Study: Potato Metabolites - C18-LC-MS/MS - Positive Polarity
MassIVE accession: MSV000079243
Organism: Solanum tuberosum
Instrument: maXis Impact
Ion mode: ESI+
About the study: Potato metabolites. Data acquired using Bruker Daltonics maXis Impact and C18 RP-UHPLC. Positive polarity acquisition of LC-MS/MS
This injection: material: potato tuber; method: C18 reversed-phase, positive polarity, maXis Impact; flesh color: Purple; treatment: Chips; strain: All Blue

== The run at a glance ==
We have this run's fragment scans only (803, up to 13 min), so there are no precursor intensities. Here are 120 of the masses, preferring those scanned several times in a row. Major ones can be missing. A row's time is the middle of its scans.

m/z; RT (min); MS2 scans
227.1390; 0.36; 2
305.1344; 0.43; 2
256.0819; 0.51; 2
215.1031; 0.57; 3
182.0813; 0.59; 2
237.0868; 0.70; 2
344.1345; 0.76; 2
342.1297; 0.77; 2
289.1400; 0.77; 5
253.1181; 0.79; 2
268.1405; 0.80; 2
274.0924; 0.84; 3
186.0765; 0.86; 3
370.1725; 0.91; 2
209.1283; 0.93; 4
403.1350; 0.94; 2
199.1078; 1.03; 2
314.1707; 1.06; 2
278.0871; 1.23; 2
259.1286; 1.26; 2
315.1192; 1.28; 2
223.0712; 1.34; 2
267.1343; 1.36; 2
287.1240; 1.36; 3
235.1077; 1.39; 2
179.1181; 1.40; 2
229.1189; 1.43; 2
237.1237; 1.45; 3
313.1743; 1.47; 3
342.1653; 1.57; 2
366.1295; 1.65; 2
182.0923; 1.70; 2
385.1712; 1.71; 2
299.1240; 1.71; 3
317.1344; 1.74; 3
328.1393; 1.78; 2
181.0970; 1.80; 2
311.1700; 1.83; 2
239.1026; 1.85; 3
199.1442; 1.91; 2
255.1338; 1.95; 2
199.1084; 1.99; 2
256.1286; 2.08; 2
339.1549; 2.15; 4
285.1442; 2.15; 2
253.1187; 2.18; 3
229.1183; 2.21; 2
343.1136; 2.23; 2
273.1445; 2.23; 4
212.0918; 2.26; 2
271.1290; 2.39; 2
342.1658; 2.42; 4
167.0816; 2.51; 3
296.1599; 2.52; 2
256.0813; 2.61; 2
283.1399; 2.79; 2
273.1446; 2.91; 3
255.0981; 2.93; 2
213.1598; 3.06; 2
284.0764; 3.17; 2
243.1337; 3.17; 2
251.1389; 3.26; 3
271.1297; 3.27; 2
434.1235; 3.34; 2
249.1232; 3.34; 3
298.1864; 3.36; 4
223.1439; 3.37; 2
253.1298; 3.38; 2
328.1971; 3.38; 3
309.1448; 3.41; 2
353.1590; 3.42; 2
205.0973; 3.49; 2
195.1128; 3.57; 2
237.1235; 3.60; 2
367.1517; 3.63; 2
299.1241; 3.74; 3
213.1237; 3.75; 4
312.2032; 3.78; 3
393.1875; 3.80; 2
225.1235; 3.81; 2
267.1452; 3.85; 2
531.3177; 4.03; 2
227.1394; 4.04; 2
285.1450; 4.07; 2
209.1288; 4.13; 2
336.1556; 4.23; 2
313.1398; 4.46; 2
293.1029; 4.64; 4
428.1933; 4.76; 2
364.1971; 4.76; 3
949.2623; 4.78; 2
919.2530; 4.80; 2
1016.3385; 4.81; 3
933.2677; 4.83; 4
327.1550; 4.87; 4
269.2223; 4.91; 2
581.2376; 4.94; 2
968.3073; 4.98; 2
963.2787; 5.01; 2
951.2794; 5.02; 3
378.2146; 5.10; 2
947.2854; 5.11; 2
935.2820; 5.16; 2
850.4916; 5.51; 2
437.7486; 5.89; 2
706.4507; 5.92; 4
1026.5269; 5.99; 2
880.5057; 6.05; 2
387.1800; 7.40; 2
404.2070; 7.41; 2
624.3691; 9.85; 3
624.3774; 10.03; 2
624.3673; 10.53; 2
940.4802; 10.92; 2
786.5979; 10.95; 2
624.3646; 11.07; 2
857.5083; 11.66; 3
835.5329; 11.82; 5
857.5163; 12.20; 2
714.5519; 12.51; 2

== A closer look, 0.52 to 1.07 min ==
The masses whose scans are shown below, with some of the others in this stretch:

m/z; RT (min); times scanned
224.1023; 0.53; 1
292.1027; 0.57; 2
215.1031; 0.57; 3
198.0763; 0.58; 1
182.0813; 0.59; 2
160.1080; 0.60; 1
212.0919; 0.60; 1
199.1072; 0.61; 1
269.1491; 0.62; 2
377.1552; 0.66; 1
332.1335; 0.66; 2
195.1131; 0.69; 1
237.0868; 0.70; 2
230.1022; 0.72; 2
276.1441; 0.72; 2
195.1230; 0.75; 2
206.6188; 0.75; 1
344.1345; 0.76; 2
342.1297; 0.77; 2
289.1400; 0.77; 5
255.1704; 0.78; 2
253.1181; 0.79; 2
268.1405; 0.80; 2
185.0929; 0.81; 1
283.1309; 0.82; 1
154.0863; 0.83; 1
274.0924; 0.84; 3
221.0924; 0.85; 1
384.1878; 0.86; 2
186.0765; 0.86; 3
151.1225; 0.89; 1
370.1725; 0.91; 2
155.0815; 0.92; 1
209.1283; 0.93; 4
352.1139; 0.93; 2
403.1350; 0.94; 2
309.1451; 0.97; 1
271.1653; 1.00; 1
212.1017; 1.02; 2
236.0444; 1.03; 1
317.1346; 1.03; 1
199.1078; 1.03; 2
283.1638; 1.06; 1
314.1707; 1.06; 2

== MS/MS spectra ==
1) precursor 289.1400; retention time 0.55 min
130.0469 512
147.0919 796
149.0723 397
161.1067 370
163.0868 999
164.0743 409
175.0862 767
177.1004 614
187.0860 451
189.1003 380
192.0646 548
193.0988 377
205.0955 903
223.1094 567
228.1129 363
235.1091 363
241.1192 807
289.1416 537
Ion C12H21N2O6+, likely [M+H]+ of C12H20N2O6; structure open. Estimated probability 0.97. Class: Diazines.
Assigned peaks: 147.0919 C9H11N2+; 161.1067 C10H13N2+; 163.0868 C9H11N2O+; 175.0862 C10H11N2O+; 187.0860 C11H11N2O+; 192.0646 C10H10NO3+; 205.0955 C11H13N2O2+; 235.1091 C12H15N2O3+ loss of 3 H2O; 241.1192 C11H17N2O4+ loss of CH4O2; 289.1416 C12H21N2O6+ (precursor)

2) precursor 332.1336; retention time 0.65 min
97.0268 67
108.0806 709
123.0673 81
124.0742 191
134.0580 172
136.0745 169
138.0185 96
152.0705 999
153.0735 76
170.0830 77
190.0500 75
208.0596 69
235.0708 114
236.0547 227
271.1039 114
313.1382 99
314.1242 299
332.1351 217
Ion C14H22NO8+, likely [M+H]+ of C14H21NO8; structure open. Estimated probability 0.99.
Candidates for C14H21NO8 [M+H]+, with the chance of each: 7% Cc1ncc(COCC2OC(O)C(O)C(O)C2O)c(CO)c1O; 4% Pyridoxine + O-Hex, Cc1ncc(COC2OC(CO)C(O)C(O)C2O)c(CO)c1O; 89% something else
Assigned peaks: 108.0806 C7H10N+; 136.0745 C8H10NO+ loss of C6H12O7; 138.0185 C6H4NO3+ loss of C8H18O5; 152.0705 C8H10NO2+ loss of C6H12O6; 236.0547 C11H10NO5+; 271.1039 C12H17NO6+•; 314.1242 C14H20NO7+ loss of H2O; 332.1351 C14H22NO8+ (precursor)

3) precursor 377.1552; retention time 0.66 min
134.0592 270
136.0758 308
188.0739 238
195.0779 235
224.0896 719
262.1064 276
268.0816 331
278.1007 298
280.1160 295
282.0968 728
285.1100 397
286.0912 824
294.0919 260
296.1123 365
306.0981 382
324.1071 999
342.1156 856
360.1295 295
Ion C15H25N2O9+, likely [M+H]+ of C15H24N2O9; structure open. Estimated probability 0.84.
Assigned peaks: 134.0592 C8H8NO+; 136.0758 C8H10NO+; 262.1064 C14H16NO4+; 268.0816 C12H14NO6+; 278.1007 C14H16NO5+; 280.1160 C14H18NO5+; 282.0968 C13H16NO6+; 285.1100 C12H17N2O6+ loss of C3H8O3; 286.0912 C12H16NO7+ loss of C3H9NO2; 296.1123 C14H18NO6+; 306.0981 C15H16NO6+; 324.1071 C15H18NO7+ loss of 2 H2O + NH3; 342.1156 C15H20NO8+ loss of H2O + NH3; 360.1295 C15H22NO9+ loss of NH3

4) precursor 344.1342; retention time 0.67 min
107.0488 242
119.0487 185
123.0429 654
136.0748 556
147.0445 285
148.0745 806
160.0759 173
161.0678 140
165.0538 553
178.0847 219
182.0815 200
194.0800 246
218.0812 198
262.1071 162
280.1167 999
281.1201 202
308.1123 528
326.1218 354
[M+H]+ of C15H21NO8; probably N-Fructosyl tyrosine, O=C(O)C(Cc1ccc(O)cc1)NCC1(O)OC(CO)C(O)C1O or a near isomer. Estimated probability 0.79. Class: Carboxylic acids and derivatives.
Candidates for C15H21NO8 [M+H]+, with the chance of each: 16% N-(1-deoxy-fructopyranos-1-yl)-tyrosine betaine, O=C(O)C(Cc1ccc(O)cc1)NCC1(O)OCC(O)C(O)C1O; 16% N-Fructosyl tyrosine, O=C(O)C(Cc1ccc(O)cc1)NCC1(O)OC(CO)C(O)C1O; 4% O=C(O)C(Cc1ccc(O)cc1)NCC(=O)C(O)C(O)C(O)CO; 64% something else
Assigned peaks: 107.0488 C7H7O+; 119.0487 C8H7O+; 123.0429 C7H7O2+; 136.0748 C8H10NO+; 147.0445 C9H7O2+ loss of C6H15NO6; 148.0745 C9H10NO+ loss of C6H12O7; 160.0759 C10H10NO+ loss of C5H12O7; 165.0538 C9H9O3+ loss of C6H13NO5; 182.0815 C9H12NO3+ loss of C6H10O5; 194.0800 C10H12NO3+ loss of C5H10O5; 218.0812 C12H12NO3+; 262.1071 C14H16NO4+; 280.1167 C14H18NO5+ loss of CH2O2 + H2O; 308.1123 C15H18NO6+ loss of 2 H2O; 326.1218 C15H20NO7+ loss of H2O

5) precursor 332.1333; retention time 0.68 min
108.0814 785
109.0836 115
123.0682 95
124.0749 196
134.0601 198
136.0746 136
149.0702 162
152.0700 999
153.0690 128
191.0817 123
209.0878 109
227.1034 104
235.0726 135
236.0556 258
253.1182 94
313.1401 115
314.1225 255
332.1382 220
Ion C14H22NO8+, likely [M+H]+ of C14H21NO8; structure open. Estimated probability 0.97.
Candidates for C14H21NO8 [M+H]+, with the chance of each: 7% Cc1ncc(COCC2OC(O)C(O)C(O)C2O)c(CO)c1O; 4% Pyridoxine + O-Hex, Cc1ncc(COC2OC(CO)C(O)C(O)C2O)c(CO)c1O; 89% something else
Assigned peaks: 108.0814 C7H10N+; 124.0749 C7H10NO+; 134.0601 C8H8NO+ loss of C6H14O7; 136.0746 C8H10NO+ loss of C6H12O7; 152.0700 C8H10NO2+ loss of C6H12O6; 153.0690 C12H9+; 236.0556 C11H10NO5+; 314.1225 C14H20NO7+ loss of H2O

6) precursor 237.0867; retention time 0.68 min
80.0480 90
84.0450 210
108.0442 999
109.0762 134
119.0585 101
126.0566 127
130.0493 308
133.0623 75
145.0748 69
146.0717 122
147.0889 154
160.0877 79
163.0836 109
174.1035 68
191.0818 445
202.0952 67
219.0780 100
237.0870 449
Ion C11H13N2O4+, likely [M+H]+ of C11H12N2O4; structure open. Estimated probability 0.83. Class: Carboxylic acids and derivatives.
Assigned peaks: 84.0450 C4H6NO+ loss of C7H7NO3; 108.0442 C6H6NO+ loss of C5H7NO3; 109.0762 C6H9N2+ loss of C5H4O4; 130.0493 C5H8NO3+ loss of C6H5NO; 145.0748 C9H9N2+ loss of C2H4O4; 146.0717 C10H10O+•; 191.0818 C10H11N2O2+ loss of CH2O2; 237.0870 C11H13N2O4+ (precursor)

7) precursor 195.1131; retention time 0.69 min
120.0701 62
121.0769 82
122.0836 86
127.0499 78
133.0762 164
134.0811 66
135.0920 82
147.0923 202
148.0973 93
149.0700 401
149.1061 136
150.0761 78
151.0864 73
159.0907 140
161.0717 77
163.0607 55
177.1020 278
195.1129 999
Ion C10H15N2O2+, likely [M+H]+ of C10H14N2O2; structure open. Estimated probability 0.75.
Assigned peaks: 121.0769 C7H9N2+ loss of C3H6O2; 122.0836 C7H10N2+•; 127.0499 C5H7N2O2+ loss of C5H8; 133.0762 C8H9N2+ loss of C2H6O2; 135.0920 C8H11N2+ loss of C2H4O2; 147.0923 C9H11N2+ loss of CH4O2; 149.0700 C8H9N2O+ loss of C2H6O; 149.1061 C9H13N2+ loss of CH2O2; 151.0864 C8H11N2O+ loss of C2H4O; 159.0907 C10H11N2+ loss of 2 H2O; 161.0717 C9H9N2O+; 177.1020 C10H13N2O+ loss of H2O; 195.1129 C10H15N2O2+ (precursor)

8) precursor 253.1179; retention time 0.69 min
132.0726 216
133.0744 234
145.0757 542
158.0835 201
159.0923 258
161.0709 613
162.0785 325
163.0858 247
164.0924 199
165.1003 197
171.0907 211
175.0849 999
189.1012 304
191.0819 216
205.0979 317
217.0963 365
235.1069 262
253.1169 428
Elutes with scan 1, and the two masses fit one molecule, C12H20N2O6, as [M+H]+ there and [M+H-2H2O]+ here. So this ion is probably C12H17N2O4+.
Assigned peaks: 145.0757 C9H9N2+ loss of C3H8O4; 158.0835 C10H10N2+•; 159.0923 C10H11N2+ loss of C2H6O4; 161.0709 C9H9N2O+ loss of C3H8O3; 162.0785 C9H10N2O+•; 163.0858 C9H11N2O+ loss of C3H6O3; 164.0924 C6H14NO4+ loss of C6H3N; 171.0907 C11H11N2+; 189.1012 C11H13N2O+ loss of CH2O2 + H2O; 191.0819 C10H11N2O2+ loss of C2H6O2; 205.0979 C11H13N2O2+ loss of CH4O2; 217.0963 C12H13N2O2+ loss of 2 H2O; 235.1069 C12H15N2O3+ loss of H2O; 253.1169 C12H17N2O4+ (precursor)

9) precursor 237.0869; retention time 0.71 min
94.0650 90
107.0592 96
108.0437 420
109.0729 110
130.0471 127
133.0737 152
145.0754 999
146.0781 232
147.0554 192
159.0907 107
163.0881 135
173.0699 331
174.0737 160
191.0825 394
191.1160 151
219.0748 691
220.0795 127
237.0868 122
The ion is C11H13N2O4+. Estimated probability 1.00.
Assigned peaks: 94.0650 C6H8N+ loss of C5H5NO4; 107.0592 C6H7N2+ loss of C5H6O4; 108.0437 C6H6NO+ loss of C5H7NO3; 145.0754 C9H9N2+ loss of C2H4O4; 147.0554 C8H7N2O+ loss of C3H6O3; 159.0907 C10H11N2+ loss of CH2O4; 173.0699 C10H9N2O+ loss of CH2O2 + H2O; 191.0825 C10H11N2O2+ loss of CH2O2; 219.0748 C11H11N2O3+ loss of H2O; 237.0868 C11H13N2O4+ (precursor)

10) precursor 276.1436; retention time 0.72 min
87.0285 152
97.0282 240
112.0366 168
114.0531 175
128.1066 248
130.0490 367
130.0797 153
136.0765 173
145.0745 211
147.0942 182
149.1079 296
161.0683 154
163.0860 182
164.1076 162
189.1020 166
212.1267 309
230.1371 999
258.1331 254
The ion is C12H22NO6+. A better scan would help confirm this. Estimated probability 0.92.
Assigned peaks: 97.0282 C5H5O2+ loss of C7H17NO4; 128.1066 C7H14NO+ loss of C5H8O5; 130.0490 C5H8NO3+ loss of C7H14O3; 136.0765 C8H10NO+; 164.1076 C10H14NO+; 212.1267 C11H18NO3+ loss of CH2O2 + H2O; 230.1371 C11H20NO4+ loss of CH2O2; 258.1331 C12H20NO5+ loss of H2O

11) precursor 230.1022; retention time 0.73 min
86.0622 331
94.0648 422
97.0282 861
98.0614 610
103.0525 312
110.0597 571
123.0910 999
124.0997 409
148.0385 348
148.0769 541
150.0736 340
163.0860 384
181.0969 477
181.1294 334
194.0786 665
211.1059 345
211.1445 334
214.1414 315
Tentative composition C10H16NO5+. Some main peaks are unassigned, so the spectrum may be mixed.

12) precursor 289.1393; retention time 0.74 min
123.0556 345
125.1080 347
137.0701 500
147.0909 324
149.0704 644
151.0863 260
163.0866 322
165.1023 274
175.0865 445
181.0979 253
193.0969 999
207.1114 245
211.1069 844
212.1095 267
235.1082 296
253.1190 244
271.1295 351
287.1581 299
[M+H]+ of C12H20N2O6; a weak lead is 1-[5-(3,4-dihydroxybutyl)pyrazin-2-yl]butane-1,2,3,4-tetrol, OCC(O)CCc1cnc(C(O)C(O)C(O)CO)cn1 or something close to it. Estimated probability 0.50. Class: Diazines.
Assigned peaks: 123.0556 C6H7N2O+ loss of C6H14O5; 125.1080 C7H13N2+ loss of C5H8O6; 137.0701 C7H9N2O+ loss of C5H12O5; 147.0909 C9H11N2+; 149.0704 C8H9N2O+; 151.0863 C8H11N2O+ loss of C4H10O5; 163.0866 C9H11N2O+; 165.1023 C9H13N2O+ loss of C3H8O5; 175.0865 C10H11N2O+; 181.0979 C9H13N2O2+ loss of C3H8O4; 193.0969 C10H13N2O2+; 207.1114 C11H15N2O2+; 211.1069 C10H15N2O3+ loss of C2H6O3; 235.1082 C12H15N2O3+ loss of 3 H2O; 253.1190 C12H17N2O4+ loss of 2 H2O; 271.1295 C12H19N2O5+ loss of H2O

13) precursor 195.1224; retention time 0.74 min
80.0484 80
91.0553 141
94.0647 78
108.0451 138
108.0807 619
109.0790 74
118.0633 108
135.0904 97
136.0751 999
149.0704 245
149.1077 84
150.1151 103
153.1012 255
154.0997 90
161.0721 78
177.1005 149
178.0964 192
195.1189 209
Neutral losses: NH3 to 178.0964. Low-mass fragments fit 108.0807 C7H10N+, 94.0647 C6H8N+, 91.0553 C7H7+. No formula scored well. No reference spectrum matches.

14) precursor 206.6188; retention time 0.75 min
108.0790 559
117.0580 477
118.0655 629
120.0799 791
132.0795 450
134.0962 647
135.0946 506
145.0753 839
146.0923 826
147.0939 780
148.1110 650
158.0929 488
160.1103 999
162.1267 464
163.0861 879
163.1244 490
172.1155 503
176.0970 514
No formula scored well. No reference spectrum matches.

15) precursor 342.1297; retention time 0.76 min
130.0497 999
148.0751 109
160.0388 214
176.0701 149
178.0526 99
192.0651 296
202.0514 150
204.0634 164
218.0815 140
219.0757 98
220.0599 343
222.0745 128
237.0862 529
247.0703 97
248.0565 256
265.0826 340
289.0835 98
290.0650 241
Ion C14H20N3O7+, likely [M+NH4]+ of C14H16N2O7; structure open. Estimated probability 0.87.
Assigned peaks: 130.0497 C5H8NO3+; 148.0751 C9H10NO+ loss of C5H10N2O6; 160.0388 C9H6NO2+ loss of C5H14N2O5; 176.0701 C10H10NO2+ loss of C4H10N2O5; 192.0651 C10H10NO3+ loss of C4H10N2O4; 218.0815 C12H12NO3+ loss of C2H8N2O4; 219.0757 C11H11N2O3+ loss of C3H9NO4; 220.0599 C11H10NO4+ loss of C3H10N2O3; 222.0745 C11H12NO4+ loss of C3H8N2O3; 237.0862 C11H13N2O4+ loss of C3H7NO3; 247.0703 C12H11N2O4+; 248.0565 C12H10NO5+; 265.0826 C12H13N2O5+ loss of C2H7NO2; 289.0835 C14H13N2O5+ loss of 2 H2O + NH3

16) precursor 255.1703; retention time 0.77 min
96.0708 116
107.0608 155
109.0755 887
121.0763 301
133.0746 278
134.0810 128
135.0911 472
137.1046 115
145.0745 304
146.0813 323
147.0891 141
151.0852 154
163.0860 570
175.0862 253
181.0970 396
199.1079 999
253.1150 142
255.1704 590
Neutral losses: C4H8 to 199.1079. Low-mass fragments fit 146.0813 C6H12NO3+, 135.0911 C8H11N2+, 134.0810 C5H12NO3+, 109.0755 C6H9N2+. Tentative formulas, best first: C13H23N2O3+, score 0.35. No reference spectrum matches.

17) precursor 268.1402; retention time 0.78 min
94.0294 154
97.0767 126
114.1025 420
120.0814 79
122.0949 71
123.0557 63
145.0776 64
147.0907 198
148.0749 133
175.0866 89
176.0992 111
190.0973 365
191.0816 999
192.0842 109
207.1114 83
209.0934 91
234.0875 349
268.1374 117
Ion C11H18N5O3+, likely [M+H]+ of C11H17N5O3; structure open. Estimated probability 0.74.
Assigned peaks: 94.0294 C5H4NO+ loss of C6H14N4O2; 97.0767 C5H9N2+ loss of C6H9N3O3; 114.1025 C5H12N3+ loss of C6H6N2O3; 120.0814 C8H10N+ loss of C3H8N4O3; 123.0557 C6H7N2O+ loss of C5H11N3O2; 147.0907 C9H11N2+ loss of C2H7N3O3; 148.0749 C9H10NO+ loss of C2H8N4O2; 175.0866 C10H11N2O+ loss of CH7N3O2; 190.0973 C10H12N3O+ loss of CH6N2O2; 191.0816 C10H11N2O2+ loss of CH7N3O; 209.0934 C10H13N2O3+ loss of CH5N3; 268.1374 C11H18N5O3+ (precursor)

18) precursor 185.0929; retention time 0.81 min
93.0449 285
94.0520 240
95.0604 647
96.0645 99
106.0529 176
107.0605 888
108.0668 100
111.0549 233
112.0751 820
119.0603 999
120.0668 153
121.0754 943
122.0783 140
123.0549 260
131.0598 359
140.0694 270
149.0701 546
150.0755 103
Ion C8H13N2O3+, likely [M+H]+ of C8H12N2O3; structure open. Estimated probability 0.98. Class: Diazines.
Candidates for C8H12N2O3 [M+H]+, with the chance of each: 49% 4-pyrazin-2-ylbutane-1,2,3-triol, OCC(O)C(O)Cc1cnccn1; 4% 3-[3-(hydroxymethyl)pyrazin-2-yl]propane-1,2-diol, OCc1nccnc1CC(O)CO; 47% something else
Assigned peaks: 93.0449 C5H5N2+ loss of C3H8O3; 94.0520 C5H6N2+•; 95.0604 C5H7N2+ loss of C3H6O3; 106.0529 C6H6N2+•; 107.0605 C6H7N2+ loss of C2H6O3; 111.0549 C5H7N2O+ loss of C3H6O2; 112.0751 C6H10NO+ loss of C2H3NO2; 119.0603 C7H7N2+; 121.0754 C7H9N2+ loss of CH2O2 + H2O; 123.0549 C6H7N2O+ loss of C2H6O2; 131.0598 C8H7N2+ loss of 3 H2O; 140.0694 C7H10NO2+ loss of CH3NO; 149.0701 C8H9N2O+ loss of 2 H2O

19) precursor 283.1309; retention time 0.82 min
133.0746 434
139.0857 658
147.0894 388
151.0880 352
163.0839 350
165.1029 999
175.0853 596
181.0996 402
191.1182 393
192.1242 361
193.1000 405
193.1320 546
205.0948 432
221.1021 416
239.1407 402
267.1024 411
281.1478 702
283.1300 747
Neutral losses: CO2 to 239.1407, C5H8O4 to 151.0880. No formula scored well. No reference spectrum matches.

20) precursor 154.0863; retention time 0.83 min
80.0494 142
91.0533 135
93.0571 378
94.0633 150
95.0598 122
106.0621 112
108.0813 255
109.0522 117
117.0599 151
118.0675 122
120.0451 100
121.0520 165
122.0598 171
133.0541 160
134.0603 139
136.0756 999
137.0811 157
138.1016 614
Ion C8H12NO2+, likely [M+H]+ of C8H11NO2; structure open. Estimated probability 0.91.
Assigned peaks: 80.0494 C5H6N+ loss of C3H6O2; 91.0533 C7H7+ loss of CH5NO2; 93.0571 C6H7N+•; 108.0813 C7H10N+ loss of CH2O2; 109.0522 C6H7NO+•; 120.0451 C7H6NO+; 121.0520 C7H7NO+•; 122.0598 C7H8NO+ loss of CH4O; 136.0756 C8H10NO+ loss of H2O

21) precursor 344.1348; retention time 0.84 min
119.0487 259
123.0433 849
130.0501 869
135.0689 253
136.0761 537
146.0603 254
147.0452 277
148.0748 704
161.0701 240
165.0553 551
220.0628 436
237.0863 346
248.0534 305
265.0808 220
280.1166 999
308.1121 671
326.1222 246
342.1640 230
Ion C15H22NO8+, likely [M+H]+ of C15H21NO8; structure open. Estimated probability 0.97. Class: Carboxylic acids and derivatives.
Assigned peaks: 119.0487 C8H7O+; 123.0433 C7H7O2+; 130.0501 C5H8NO3+; 135.0689 C8H9NO+•; 136.0761 C8H10NO+; 146.0603 C9H8NO+ loss of C6H14O7; 147.0452 C9H7O2+ loss of C6H15NO6; 148.0748 C9H10NO+ loss of C6H12O7; 165.0553 C9H9O3+ loss of C6H13NO5; 248.0534 C12H10NO5+; 280.1166 C14H18NO5+ loss of CH2O2 + H2O; 308.1121 C15H18NO6+ loss of 2 H2O; 326.1222 C15H20NO7+ loss of H2O

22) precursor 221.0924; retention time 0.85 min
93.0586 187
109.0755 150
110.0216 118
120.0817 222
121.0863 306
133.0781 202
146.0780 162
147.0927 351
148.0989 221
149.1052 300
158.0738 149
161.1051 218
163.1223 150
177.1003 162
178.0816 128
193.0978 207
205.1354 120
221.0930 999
Ion C11H13N2O3+, likely [M+H]+ of C11H12N2O3; structure open.

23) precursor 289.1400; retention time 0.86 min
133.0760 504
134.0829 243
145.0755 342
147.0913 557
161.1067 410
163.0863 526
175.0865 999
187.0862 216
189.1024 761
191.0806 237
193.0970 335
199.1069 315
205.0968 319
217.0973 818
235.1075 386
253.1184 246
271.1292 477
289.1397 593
Ion C12H21N2O6+, likely [M+H]+ of C12H20N2O6; structure open. Estimated probability 1.00. Class: Diazines.
Candidates for C12H20N2O6 [M+H]+, with the chance of each: 9% 4-[6-(2,3,4-trihydroxybutyl)pyrazin-2-yl]butane-1,2,3-triol, OCC(O)C(O)Cc1cncc(CC(O)C(O)CO)n1; 6% 4-[5-(2,3,4-trihydroxybutyl)pyrazin-2-yl]butane-1,2,3-triol, OCC(O)C(O)Cc1cnc(CC(O)C(O)CO)cn1 (in silico); 85% something else
Assigned peaks: 133.0760 C8H9N2+; 134.0829 C8H10N2+•; 145.0755 C9H9N2+; 147.0913 C9H11N2+; 161.1067 C10H13N2+; 163.0863 C9H11N2O+; 175.0865 C10H11N2O+; 187.0862 C11H11N2O+; 189.1024 C11H13N2O+; 191.0806 C10H11N2O2+; 193.0970 C10H13N2O2+; 199.1069 C9H15N2O3+ loss of C3H6O3; 205.0968 C11H13N2O2+; 217.0973 C12H13N2O2+; 235.1075 C12H15N2O3+ loss of 3 H2O; 253.1184 C12H17N2O4+ loss of 2 H2O; 271.1292 C12H19N2O5+ loss of H2O; 289.1397 C12H21N2O6+ (precursor)

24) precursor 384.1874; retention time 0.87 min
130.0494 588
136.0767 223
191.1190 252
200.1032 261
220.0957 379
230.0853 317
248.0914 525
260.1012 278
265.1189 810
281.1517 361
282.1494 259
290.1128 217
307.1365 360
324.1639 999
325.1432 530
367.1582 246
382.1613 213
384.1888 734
Ion C16H26N5O6+, likely [M+H]+ of C16H25N5O6; structure open. Estimated probability 0.83.
Assigned peaks: 130.0494 C5H8NO3+; 136.0767 C8H10NO+; 191.1190 C11H15N2O+ loss of C5H11N3O5; 200.1032 C8H14N3O3+ loss of C8H12N2O3; 220.0957 C12H14NO3+ loss of C4H12N4O3; 248.0914 C13H14NO4+ loss of C3H12N4O2; 260.1012 C13H14N3O3+; 265.1189 C13H17N2O4+ loss of C3H9N3O2; 290.1128 C14H16N3O4+; 324.1639 C14H22N5O4+ loss of C2H4O2; 367.1582 C16H23N4O6+ loss of NH3; 384.1888 C16H26N5O6+ (precursor)

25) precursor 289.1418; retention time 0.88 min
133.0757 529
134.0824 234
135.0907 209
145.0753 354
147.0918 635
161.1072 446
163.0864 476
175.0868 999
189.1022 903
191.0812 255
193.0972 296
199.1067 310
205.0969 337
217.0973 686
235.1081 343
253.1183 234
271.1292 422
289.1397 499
Ion C12H21N2O6+, likely [M+H]+ of C12H20N2O6; structure open. Estimated probability 1.00. Class: Diazines.
Candidates for C12H20N2O6 [M+H]+, with the chance of each: 9% 4-[6-(2,3,4-trihydroxybutyl)pyrazin-2-yl]butane-1,2,3-triol, OCC(O)C(O)Cc1cncc(CC(O)C(O)CO)n1; 6% 4-[5-(2,3,4-trihydroxybutyl)pyrazin-2-yl]butane-1,2,3-triol, OCC(O)C(O)Cc1cnc(CC(O)C(O)CO)cn1 (in silico); 85% something else
Assigned peaks: 133.0757 C8H9N2+; 135.0907 C8H11N2+ loss of C4H10O6; 145.0753 C9H9N2+; 147.0918 C9H11N2+; 161.1072 C10H13N2+; 163.0864 C9H11N2O+; 175.0868 C10H11N2O+; 189.1022 C11H13N2O+; 191.0812 C10H11N2O2+; 193.0972 C10H13N2O2+; 199.1067 C9H15N2O3+ loss of C3H6O3; 205.0969 C11H13N2O2+; 217.0973 C12H13N2O2+; 235.1081 C12H15N2O3+ loss of 3 H2O; 253.1183 C12H17N2O4+ loss of 2 H2O; 271.1292 C12H19N2O5+ loss of H2O; 289.1397 C12H21N2O6+ (precursor)

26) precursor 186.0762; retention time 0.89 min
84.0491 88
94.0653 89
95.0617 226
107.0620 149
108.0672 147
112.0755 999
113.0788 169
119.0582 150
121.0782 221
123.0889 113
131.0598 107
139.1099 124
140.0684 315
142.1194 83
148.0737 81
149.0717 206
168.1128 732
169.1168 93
Ion C8H12NO4+, likely [M+H]+ of C8H11NO4; structure open. Some main peaks are unassigned, so the spectrum may be mixed.

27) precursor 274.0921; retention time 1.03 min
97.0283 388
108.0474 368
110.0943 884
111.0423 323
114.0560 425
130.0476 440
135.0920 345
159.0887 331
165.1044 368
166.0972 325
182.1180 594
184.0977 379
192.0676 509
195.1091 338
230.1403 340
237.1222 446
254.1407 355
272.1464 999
The ion is C11H16NO7+. A better scan would help confirm this. Some main peaks are unassigned, so the spectrum may be mixed.

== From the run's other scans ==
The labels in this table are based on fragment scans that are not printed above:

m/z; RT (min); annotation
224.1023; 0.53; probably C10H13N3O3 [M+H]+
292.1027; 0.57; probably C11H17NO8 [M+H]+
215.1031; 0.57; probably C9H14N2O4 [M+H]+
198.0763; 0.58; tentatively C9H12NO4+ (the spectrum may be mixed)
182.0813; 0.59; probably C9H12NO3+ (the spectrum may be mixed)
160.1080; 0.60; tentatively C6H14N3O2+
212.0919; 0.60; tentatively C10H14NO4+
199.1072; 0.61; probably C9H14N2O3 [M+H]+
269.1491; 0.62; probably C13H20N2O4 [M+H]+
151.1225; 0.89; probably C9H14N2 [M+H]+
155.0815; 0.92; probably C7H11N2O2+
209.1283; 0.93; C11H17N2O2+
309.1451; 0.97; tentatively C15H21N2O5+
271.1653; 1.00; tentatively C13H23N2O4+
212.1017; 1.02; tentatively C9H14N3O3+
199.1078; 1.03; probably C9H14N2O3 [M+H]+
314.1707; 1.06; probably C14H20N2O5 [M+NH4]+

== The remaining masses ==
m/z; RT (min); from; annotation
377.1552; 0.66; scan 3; probably C15H24N2O9 [M+H]+
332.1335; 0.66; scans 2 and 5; probably C14H21NO8 [M+H]+
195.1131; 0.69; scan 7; probably C10H14N2O2 [M+H]+
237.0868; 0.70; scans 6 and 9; probably C11H12N2O4 [M+H]+
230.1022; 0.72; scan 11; tentatively C10H16NO5+ (the spectrum may be mixed)
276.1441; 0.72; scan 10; probably C12H22NO6+
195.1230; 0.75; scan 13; unknown
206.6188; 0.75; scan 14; unknown
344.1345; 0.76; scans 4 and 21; likely N-Fructosyl tyrosine or an isomer, C15H21NO8 [M+H]+
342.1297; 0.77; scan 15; probably C14H16N2O7 [M+NH4]+
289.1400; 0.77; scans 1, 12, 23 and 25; tentatively 1-[5-(3,4-dihydroxybutyl)pyrazin-2-yl]butane-1,2,3,4-tetrol or an isomer, C12H20N2O6 [M+H]+
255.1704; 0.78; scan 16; unknown
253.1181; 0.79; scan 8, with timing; probably [M+H-2H2O]+ of the molecule that gives 289.1400 (C12H20N2O6)
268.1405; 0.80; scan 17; probably C11H17N5O3 [M+H]+
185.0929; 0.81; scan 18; probably C8H12N2O3 [M+H]+
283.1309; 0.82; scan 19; unknown
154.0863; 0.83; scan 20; probably C8H11NO2 [M+H]+
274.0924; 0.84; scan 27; probably C11H16NO7+ (the spectrum may be mixed)
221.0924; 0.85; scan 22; probably C11H12N2O3 [M+H]+
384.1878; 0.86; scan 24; probably C16H25N5O6 [M+H]+
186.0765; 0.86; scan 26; probably C8H11NO4 [M+H]+ (the spectrum may be mixed)
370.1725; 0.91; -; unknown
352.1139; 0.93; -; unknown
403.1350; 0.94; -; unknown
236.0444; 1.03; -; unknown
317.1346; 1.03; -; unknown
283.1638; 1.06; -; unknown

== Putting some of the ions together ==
- At 0.77 min, 2 masses probably come from one molecule, tentatively 1-[5-(3,4-dihydroxybutyl)pyrazin-2-yl]butane-1,2,3,4-tetrol or an isomer (C12H20N2O6): 289.1400 [M+H]+ and 253.1181 [M+H-2H2O]+.